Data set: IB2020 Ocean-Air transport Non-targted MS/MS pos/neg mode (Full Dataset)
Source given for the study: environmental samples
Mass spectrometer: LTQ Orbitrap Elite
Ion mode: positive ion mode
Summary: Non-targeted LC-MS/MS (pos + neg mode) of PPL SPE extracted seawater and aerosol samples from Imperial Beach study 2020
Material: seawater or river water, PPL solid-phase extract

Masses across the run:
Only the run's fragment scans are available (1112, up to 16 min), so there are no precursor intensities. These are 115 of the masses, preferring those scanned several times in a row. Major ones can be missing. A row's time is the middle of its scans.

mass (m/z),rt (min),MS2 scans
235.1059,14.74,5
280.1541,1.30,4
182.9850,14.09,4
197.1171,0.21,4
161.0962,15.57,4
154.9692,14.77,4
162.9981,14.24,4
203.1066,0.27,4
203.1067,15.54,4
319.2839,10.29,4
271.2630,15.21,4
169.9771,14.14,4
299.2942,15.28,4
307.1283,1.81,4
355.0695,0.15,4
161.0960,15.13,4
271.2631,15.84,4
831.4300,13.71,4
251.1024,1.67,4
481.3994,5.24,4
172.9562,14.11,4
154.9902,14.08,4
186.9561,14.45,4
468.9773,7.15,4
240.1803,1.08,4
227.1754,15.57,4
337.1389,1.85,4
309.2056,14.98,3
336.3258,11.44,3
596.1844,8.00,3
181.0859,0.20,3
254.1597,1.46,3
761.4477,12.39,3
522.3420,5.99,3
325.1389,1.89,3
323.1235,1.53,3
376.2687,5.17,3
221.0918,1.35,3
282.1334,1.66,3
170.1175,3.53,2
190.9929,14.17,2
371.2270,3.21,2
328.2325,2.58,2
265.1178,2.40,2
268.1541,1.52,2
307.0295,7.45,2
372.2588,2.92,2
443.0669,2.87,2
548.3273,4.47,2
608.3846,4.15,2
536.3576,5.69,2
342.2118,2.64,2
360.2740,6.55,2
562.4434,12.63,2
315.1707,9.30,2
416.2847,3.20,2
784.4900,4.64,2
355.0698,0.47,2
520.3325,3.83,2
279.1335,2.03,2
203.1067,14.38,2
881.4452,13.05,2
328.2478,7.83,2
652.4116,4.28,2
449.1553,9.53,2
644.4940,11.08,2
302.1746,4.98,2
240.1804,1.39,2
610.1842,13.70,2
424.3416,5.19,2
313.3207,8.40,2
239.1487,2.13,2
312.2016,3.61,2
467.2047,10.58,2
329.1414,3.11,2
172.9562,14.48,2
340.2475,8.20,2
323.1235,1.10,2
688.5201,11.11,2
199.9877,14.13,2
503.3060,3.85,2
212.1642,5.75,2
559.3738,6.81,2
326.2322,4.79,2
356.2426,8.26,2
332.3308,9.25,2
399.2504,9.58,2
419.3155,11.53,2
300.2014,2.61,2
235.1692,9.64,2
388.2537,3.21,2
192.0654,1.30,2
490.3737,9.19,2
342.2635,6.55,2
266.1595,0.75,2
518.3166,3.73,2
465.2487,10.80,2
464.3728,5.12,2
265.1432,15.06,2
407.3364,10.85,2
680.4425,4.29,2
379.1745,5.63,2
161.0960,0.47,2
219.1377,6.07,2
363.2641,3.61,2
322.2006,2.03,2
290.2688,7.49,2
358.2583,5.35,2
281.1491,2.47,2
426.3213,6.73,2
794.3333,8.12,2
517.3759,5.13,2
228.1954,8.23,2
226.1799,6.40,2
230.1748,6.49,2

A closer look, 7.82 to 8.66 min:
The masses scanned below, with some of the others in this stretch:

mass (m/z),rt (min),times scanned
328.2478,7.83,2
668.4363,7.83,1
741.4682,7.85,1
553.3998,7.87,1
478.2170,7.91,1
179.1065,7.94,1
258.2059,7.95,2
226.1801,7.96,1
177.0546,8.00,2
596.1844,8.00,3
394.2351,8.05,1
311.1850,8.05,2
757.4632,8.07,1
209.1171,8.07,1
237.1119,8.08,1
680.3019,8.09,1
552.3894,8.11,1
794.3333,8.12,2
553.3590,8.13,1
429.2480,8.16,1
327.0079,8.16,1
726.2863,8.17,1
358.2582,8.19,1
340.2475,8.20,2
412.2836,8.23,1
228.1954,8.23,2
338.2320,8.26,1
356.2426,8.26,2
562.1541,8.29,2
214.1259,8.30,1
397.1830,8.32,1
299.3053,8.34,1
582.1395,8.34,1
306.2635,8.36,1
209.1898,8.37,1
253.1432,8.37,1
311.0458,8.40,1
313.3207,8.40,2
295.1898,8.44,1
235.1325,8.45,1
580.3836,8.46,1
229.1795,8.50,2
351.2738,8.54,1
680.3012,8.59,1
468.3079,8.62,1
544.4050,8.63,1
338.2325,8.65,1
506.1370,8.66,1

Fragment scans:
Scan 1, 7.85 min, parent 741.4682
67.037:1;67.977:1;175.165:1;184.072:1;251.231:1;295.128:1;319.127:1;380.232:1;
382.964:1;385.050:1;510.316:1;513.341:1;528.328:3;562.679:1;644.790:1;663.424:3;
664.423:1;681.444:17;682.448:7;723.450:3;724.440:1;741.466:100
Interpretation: Tentative composition C45H66NaO7+. This scan alone may not settle the call.
Fragment ions:
  741.466: precursor
  681.444: C43H62NaO5+ (loss of C2H4O2)
  663.424: C41H59O7+ (loss of C4H7Na)

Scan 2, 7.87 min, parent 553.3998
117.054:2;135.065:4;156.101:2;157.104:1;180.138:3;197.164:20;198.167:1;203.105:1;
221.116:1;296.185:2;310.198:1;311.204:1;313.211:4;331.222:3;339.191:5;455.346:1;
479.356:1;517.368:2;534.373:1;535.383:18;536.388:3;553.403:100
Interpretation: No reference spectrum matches. No confident formula. Small ions: 156.101 C8H14NO2+, 135.065 C5H11O4+, 117.054 C5H9O3+.

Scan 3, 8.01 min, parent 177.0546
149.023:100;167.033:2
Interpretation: Tentatively Monoethyl phthalate, CCOC(=O)c1ccccc1C(=O)O (C10H10O4, [M+H-H2O]+).
Fragment ions:
  149.023: C8H5O3+ (loss of C2H4)
Chance of each structure for C10H10O4 [M+H-H2O]+:
  Monoethyl phthalate, CCOC(=O)c1ccccc1C(=O)O, p=65%
  none of these, p=35%

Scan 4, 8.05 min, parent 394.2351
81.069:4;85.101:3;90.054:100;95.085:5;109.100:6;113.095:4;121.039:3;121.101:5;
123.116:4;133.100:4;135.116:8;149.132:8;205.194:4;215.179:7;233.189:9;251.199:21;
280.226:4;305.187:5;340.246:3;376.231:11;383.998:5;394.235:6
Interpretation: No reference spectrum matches. Ranked ion formulas (unconfirmed): C18H37NO6P+, score 0.20. Small ions: 149.132 C11H17+, 135.116 C10H15+, 121.101 C9H13+, 109.100 C8H13+, 90.054 C3H8NO2+.

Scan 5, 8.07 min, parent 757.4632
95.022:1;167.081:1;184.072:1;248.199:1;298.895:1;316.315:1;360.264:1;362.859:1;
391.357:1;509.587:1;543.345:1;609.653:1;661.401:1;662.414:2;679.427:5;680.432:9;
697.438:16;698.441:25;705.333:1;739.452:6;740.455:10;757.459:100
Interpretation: Tentative composition C42H65N2O10+. This scan alone may not settle the call.
Fragment ions:
  757.459: precursor
  740.455: C42H64N2O9+•
  697.438: C40H61N2O8+ (loss of C2H4O2)
  680.432: C37H62NO10+ (loss of C5H3N)
  679.427: C40H59N2O7+ (loss of C2H6O3)

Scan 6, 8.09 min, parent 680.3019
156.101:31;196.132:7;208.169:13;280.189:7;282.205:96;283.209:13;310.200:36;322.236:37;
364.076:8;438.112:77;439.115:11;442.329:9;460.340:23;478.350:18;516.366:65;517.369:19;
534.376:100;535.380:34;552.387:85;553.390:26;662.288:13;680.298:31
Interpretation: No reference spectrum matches. No confident formula. Precursor loses H2O to 662.288. Small ions: 156.101 C8H14NO2+.

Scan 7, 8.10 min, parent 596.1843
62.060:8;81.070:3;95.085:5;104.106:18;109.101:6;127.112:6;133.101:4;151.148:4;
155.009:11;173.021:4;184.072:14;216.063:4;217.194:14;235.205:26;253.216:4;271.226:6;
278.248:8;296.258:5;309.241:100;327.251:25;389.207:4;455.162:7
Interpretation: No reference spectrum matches. No confident formula. Small ions: 109.101 C8H13+, 104.106 C5H14NO+, 62.060 C2H8NO+. Commonly read as 104.106 (choline), though other structures fit.

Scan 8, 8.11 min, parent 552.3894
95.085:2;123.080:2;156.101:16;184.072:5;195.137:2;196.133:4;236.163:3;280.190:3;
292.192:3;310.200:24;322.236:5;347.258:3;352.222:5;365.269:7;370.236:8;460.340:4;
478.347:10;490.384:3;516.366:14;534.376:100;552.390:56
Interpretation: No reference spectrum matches. No confident formula. Precursor loses H2O to 534.376, 2 H2O to 516.366. Small ions: 156.101 C8H14NO2+.

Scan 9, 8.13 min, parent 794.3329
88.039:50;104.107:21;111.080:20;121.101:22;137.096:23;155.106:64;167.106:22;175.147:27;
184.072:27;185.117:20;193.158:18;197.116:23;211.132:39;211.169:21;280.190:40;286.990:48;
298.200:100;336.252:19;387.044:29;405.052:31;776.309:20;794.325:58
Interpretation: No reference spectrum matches. No confident formula. Small ions: 167.106 C10H15O2+, 155.106 C9H15O2+, 137.096 C9H13O+, 121.101 C9H13+, 111.080 C7H11O+, 104.107 C5H14NO+, 88.039 C3H6NO2+. Commonly read as 104.107 (choline), though other structures fit.

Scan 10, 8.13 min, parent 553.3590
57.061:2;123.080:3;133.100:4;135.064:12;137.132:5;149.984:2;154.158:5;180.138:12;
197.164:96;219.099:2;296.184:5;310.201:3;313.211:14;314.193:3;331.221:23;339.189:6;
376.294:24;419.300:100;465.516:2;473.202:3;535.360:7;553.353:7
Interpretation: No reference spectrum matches. Ranked ion formulas (unconfirmed): C28H49N4O7+, score 0.24. Small ions: 137.132 C10H17+.

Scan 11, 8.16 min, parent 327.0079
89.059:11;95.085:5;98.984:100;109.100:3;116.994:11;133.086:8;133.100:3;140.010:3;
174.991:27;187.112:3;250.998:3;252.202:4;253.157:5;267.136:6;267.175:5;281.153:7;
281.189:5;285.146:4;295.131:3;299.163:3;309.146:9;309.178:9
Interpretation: Ion C9H19Cl3O4P+, likely [M+H]+ of C9H18Cl3O4P; structure open. This scan alone may not settle the call.
Fragment ions:
  95.085: C7H11+
Chance of each structure for C9H18Cl3O4P [M+H]+:
  Tris(1-chloro-2-propyl)phosphate, CC(CCl)OP(=O)(OC(C)CCl)OC(C)CCl, p=17%
  Tris(2-chloropropyl) phosphate, CC(Cl)COP(=O)(OCC(C)Cl)OCC(C)Cl, p=9%
  none of these, p=74%

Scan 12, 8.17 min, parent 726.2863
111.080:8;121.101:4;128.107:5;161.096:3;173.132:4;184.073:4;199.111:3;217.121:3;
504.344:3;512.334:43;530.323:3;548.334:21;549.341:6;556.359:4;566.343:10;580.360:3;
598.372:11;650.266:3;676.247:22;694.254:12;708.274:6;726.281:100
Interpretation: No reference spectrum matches. No confident formula. Precursor loses H2O to 708.274. Small ions: 173.132 C13H17+, 121.101 C9H13+, 111.080 C7H11O+.

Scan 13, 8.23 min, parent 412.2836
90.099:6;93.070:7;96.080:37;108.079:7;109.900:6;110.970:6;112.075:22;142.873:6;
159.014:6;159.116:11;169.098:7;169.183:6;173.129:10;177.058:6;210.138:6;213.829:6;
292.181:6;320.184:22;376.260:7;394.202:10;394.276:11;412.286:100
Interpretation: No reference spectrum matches. No confident formula. Precursor loses 2 H2O to 376.260. Small ions: 159.116 C12H15+, 112.075 C6H10NO+, 96.080 C6H10N+, 93.070 C7H9+.

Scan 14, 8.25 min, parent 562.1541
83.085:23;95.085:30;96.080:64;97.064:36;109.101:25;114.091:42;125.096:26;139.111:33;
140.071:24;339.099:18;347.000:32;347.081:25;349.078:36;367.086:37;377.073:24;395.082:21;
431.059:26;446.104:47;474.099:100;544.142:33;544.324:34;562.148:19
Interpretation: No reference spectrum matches. Ranked ion formulas (unconfirmed): C26H28NO13+, score 0.83. Under C26H28NO13+: fragments: 544.142 C26H26NO12+, 474.099 C22H20NO11+, 431.059 C20H15O11+, 367.086 C13H19O12+, 347.081 C10H19O13+, 339.099 C23H15O3+, 140.071 C7H10NO2+, 139.111 C9H15O+, 125.096 C8H13O+, 114.091 C6H12NO+, 109.101 C8H13+, 97.064 C6H9O+, 96.080 C6H10N+, 95.085 C7H11+, 83.085 C6H11+. Precursor loses H2O to 544.142.

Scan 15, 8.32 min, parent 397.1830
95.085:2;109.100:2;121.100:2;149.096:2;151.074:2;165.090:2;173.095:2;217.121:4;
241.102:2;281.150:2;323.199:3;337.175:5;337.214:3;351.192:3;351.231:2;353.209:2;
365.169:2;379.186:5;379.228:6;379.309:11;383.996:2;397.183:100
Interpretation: Tentative composition C18H30NaO8+. The call may need more than this one scan.

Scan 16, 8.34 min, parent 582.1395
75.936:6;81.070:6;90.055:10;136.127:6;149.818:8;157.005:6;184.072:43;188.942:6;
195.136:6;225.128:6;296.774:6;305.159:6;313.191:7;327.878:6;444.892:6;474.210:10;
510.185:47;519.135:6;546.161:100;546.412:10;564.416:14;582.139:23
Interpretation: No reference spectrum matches. No confident formula. Precursor loses HCl to 546.161. Small ions: 90.055 C3H8NO2+.

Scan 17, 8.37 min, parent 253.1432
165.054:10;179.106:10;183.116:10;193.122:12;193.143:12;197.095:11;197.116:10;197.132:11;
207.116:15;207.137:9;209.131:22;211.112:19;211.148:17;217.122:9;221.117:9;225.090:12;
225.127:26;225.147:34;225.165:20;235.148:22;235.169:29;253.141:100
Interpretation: Tentative composition C14H21O4+.

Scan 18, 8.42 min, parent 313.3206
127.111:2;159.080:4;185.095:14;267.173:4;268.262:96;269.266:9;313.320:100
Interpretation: Likely N-[3-(dimethylamino)propyl]tetradecanamide, CCCCCCCCCCCCCC(=O)NCCCN(C)C or a close isomer (C19H40N2O, [M+H]+).
Fragment ions:
  313.320: precursor
  268.262: C17H34NO+ (loss of C2H7N)

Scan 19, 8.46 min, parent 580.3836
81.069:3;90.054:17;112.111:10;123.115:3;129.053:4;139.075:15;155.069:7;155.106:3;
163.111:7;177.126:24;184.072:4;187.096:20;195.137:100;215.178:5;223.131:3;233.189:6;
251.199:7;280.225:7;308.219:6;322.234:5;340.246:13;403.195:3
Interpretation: Tentative composition C32H54NO8+.
Fragment ions:
  340.246: C19H34NO4+
  280.225: C17H30NO2+
  251.199: C16H27O2+
  233.189: C16H25O+
  215.178: C16H23+
  195.137: C12H19O2+
  187.096: C9H15O4+
  177.126: C12H17O+
  163.111: C11H15O+
  155.069: C8H11O3+
  139.075: C8H11O2+
  112.111: C7H14N+
  90.054: C3H8NO2+

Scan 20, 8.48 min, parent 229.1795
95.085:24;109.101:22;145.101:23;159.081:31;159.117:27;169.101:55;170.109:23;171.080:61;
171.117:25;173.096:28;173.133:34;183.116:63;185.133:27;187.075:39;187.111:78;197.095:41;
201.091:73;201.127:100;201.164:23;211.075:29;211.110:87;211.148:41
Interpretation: Ion formula C13H25O3+; adduct and structure open. This scan alone may not settle the call.

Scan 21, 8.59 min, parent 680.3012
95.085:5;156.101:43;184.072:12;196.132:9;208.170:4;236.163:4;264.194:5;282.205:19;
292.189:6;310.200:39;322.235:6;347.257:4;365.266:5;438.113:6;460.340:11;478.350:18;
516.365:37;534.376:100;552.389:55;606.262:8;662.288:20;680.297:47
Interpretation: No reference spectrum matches. No confident formula. Precursor loses H2O to 662.288. Small ions: 156.101 C8H14NO2+.

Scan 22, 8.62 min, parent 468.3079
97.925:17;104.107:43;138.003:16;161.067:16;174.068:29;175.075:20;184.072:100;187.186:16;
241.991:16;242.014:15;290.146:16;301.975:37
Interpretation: lysophosphatidylcholine; LPC 14:0; C22H46NO7P; [M+H]+. Branching and the place of the chain on the backbone are not determined.
Fragment ions:
  184.072: C5H15NO4P+
  175.075: C11H11O2+
  104.107: C5H14NO+

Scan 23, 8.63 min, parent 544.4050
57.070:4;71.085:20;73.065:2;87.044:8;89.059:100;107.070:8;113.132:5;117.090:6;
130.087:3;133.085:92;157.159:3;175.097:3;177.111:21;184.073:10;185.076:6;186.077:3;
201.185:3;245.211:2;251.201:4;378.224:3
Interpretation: Tentatively CCCCCCCCOCCOCCOCCOCCOCCOCCOCCOCCOCCO (C26H54O10, [M+NH4]+).
Fragment ions:
  177.111: C8H17O4+
  133.085: C6H13O3+
  117.090: C6H13O2+
  113.132: C8H17+
  107.070: C4H11O3+
  89.059: C4H9O2+
  87.044: C4H7O2+
  71.085: C5H11+
Chance of each structure for C26H54O10 [M+NH4]+:
  CCCCCCCCOCCOCCOCCOCCOCCOCCOCCOCCOCCO, p=56%
  CCCCC(CC)COCCOCCOCCOCCOCCOCCOCCOCCOCCO, p=7%
  none of these, p=37%

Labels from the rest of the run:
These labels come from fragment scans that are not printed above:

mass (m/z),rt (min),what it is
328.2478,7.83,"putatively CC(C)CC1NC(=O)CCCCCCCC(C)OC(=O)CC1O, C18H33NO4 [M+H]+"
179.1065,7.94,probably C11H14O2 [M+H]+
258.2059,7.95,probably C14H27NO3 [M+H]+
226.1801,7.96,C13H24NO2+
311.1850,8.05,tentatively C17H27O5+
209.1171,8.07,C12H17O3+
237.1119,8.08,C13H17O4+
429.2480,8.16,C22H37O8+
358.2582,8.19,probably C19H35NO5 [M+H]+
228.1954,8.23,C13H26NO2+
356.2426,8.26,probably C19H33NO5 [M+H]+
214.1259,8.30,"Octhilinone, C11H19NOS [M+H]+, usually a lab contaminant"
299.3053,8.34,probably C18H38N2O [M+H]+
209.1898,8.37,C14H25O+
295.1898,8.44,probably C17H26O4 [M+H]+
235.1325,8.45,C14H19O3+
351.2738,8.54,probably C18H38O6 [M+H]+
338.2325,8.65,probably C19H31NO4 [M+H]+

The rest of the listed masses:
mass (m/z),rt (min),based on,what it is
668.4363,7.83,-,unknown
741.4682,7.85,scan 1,tentatively C45H66NaO7+
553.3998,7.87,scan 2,unknown
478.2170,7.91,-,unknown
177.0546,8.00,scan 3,"tentatively Monoethyl phthalate, C10H10O4 [M+H-H2O]+, usually a lab contaminant"
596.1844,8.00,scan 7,unknown
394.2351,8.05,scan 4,unknown
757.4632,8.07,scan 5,tentatively C42H65N2O10+
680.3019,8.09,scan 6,unknown
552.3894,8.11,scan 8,unknown
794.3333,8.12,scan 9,unknown
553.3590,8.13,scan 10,unknown
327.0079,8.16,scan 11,probably C9H18Cl3O4P [M+H]+
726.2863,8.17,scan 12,unknown
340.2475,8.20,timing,probably [M+H-H2O]+ of the molecule that gives 358.2582 (C19H35NO5)
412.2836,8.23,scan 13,unknown
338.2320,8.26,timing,probably [M+H-H2O]+ of the molecule that gives 356.2426 (C19H33NO5)
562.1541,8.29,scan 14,unknown
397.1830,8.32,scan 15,tentatively C18H30NaO8+
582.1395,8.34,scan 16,unknown
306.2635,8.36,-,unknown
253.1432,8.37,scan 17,tentatively C14H21O4+
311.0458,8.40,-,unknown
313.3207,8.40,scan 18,"likely N-[3-(dimethylamino)propyl]tetradecanamide or an isomer, C19H40N2O [M+H]+, usually a lab contaminant"
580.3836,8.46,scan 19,tentatively C32H54NO8+
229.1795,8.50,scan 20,probably C13H25O3+
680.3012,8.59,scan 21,unknown
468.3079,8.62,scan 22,"LPC 14:0, C22H46NO7P [M+H]+"
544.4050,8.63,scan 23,"tentatively CCCCCCCCOCCOCCOCCOCCOCCOCCOCCOCCOCCO, C26H54O10 [M+NH4]+, usually a lab contaminant"
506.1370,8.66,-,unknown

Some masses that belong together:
- At 8.19 min, 2 masses probably come from one molecule, C19H35NO5: 358.2582 [M+H]+ and 340.2475 [M+H-H2O]+.
- At 8.26 min, 2 masses probably come from one molecule, C19H33NO5: 356.2426 [M+H]+ and 338.2320 [M+H-H2O]+.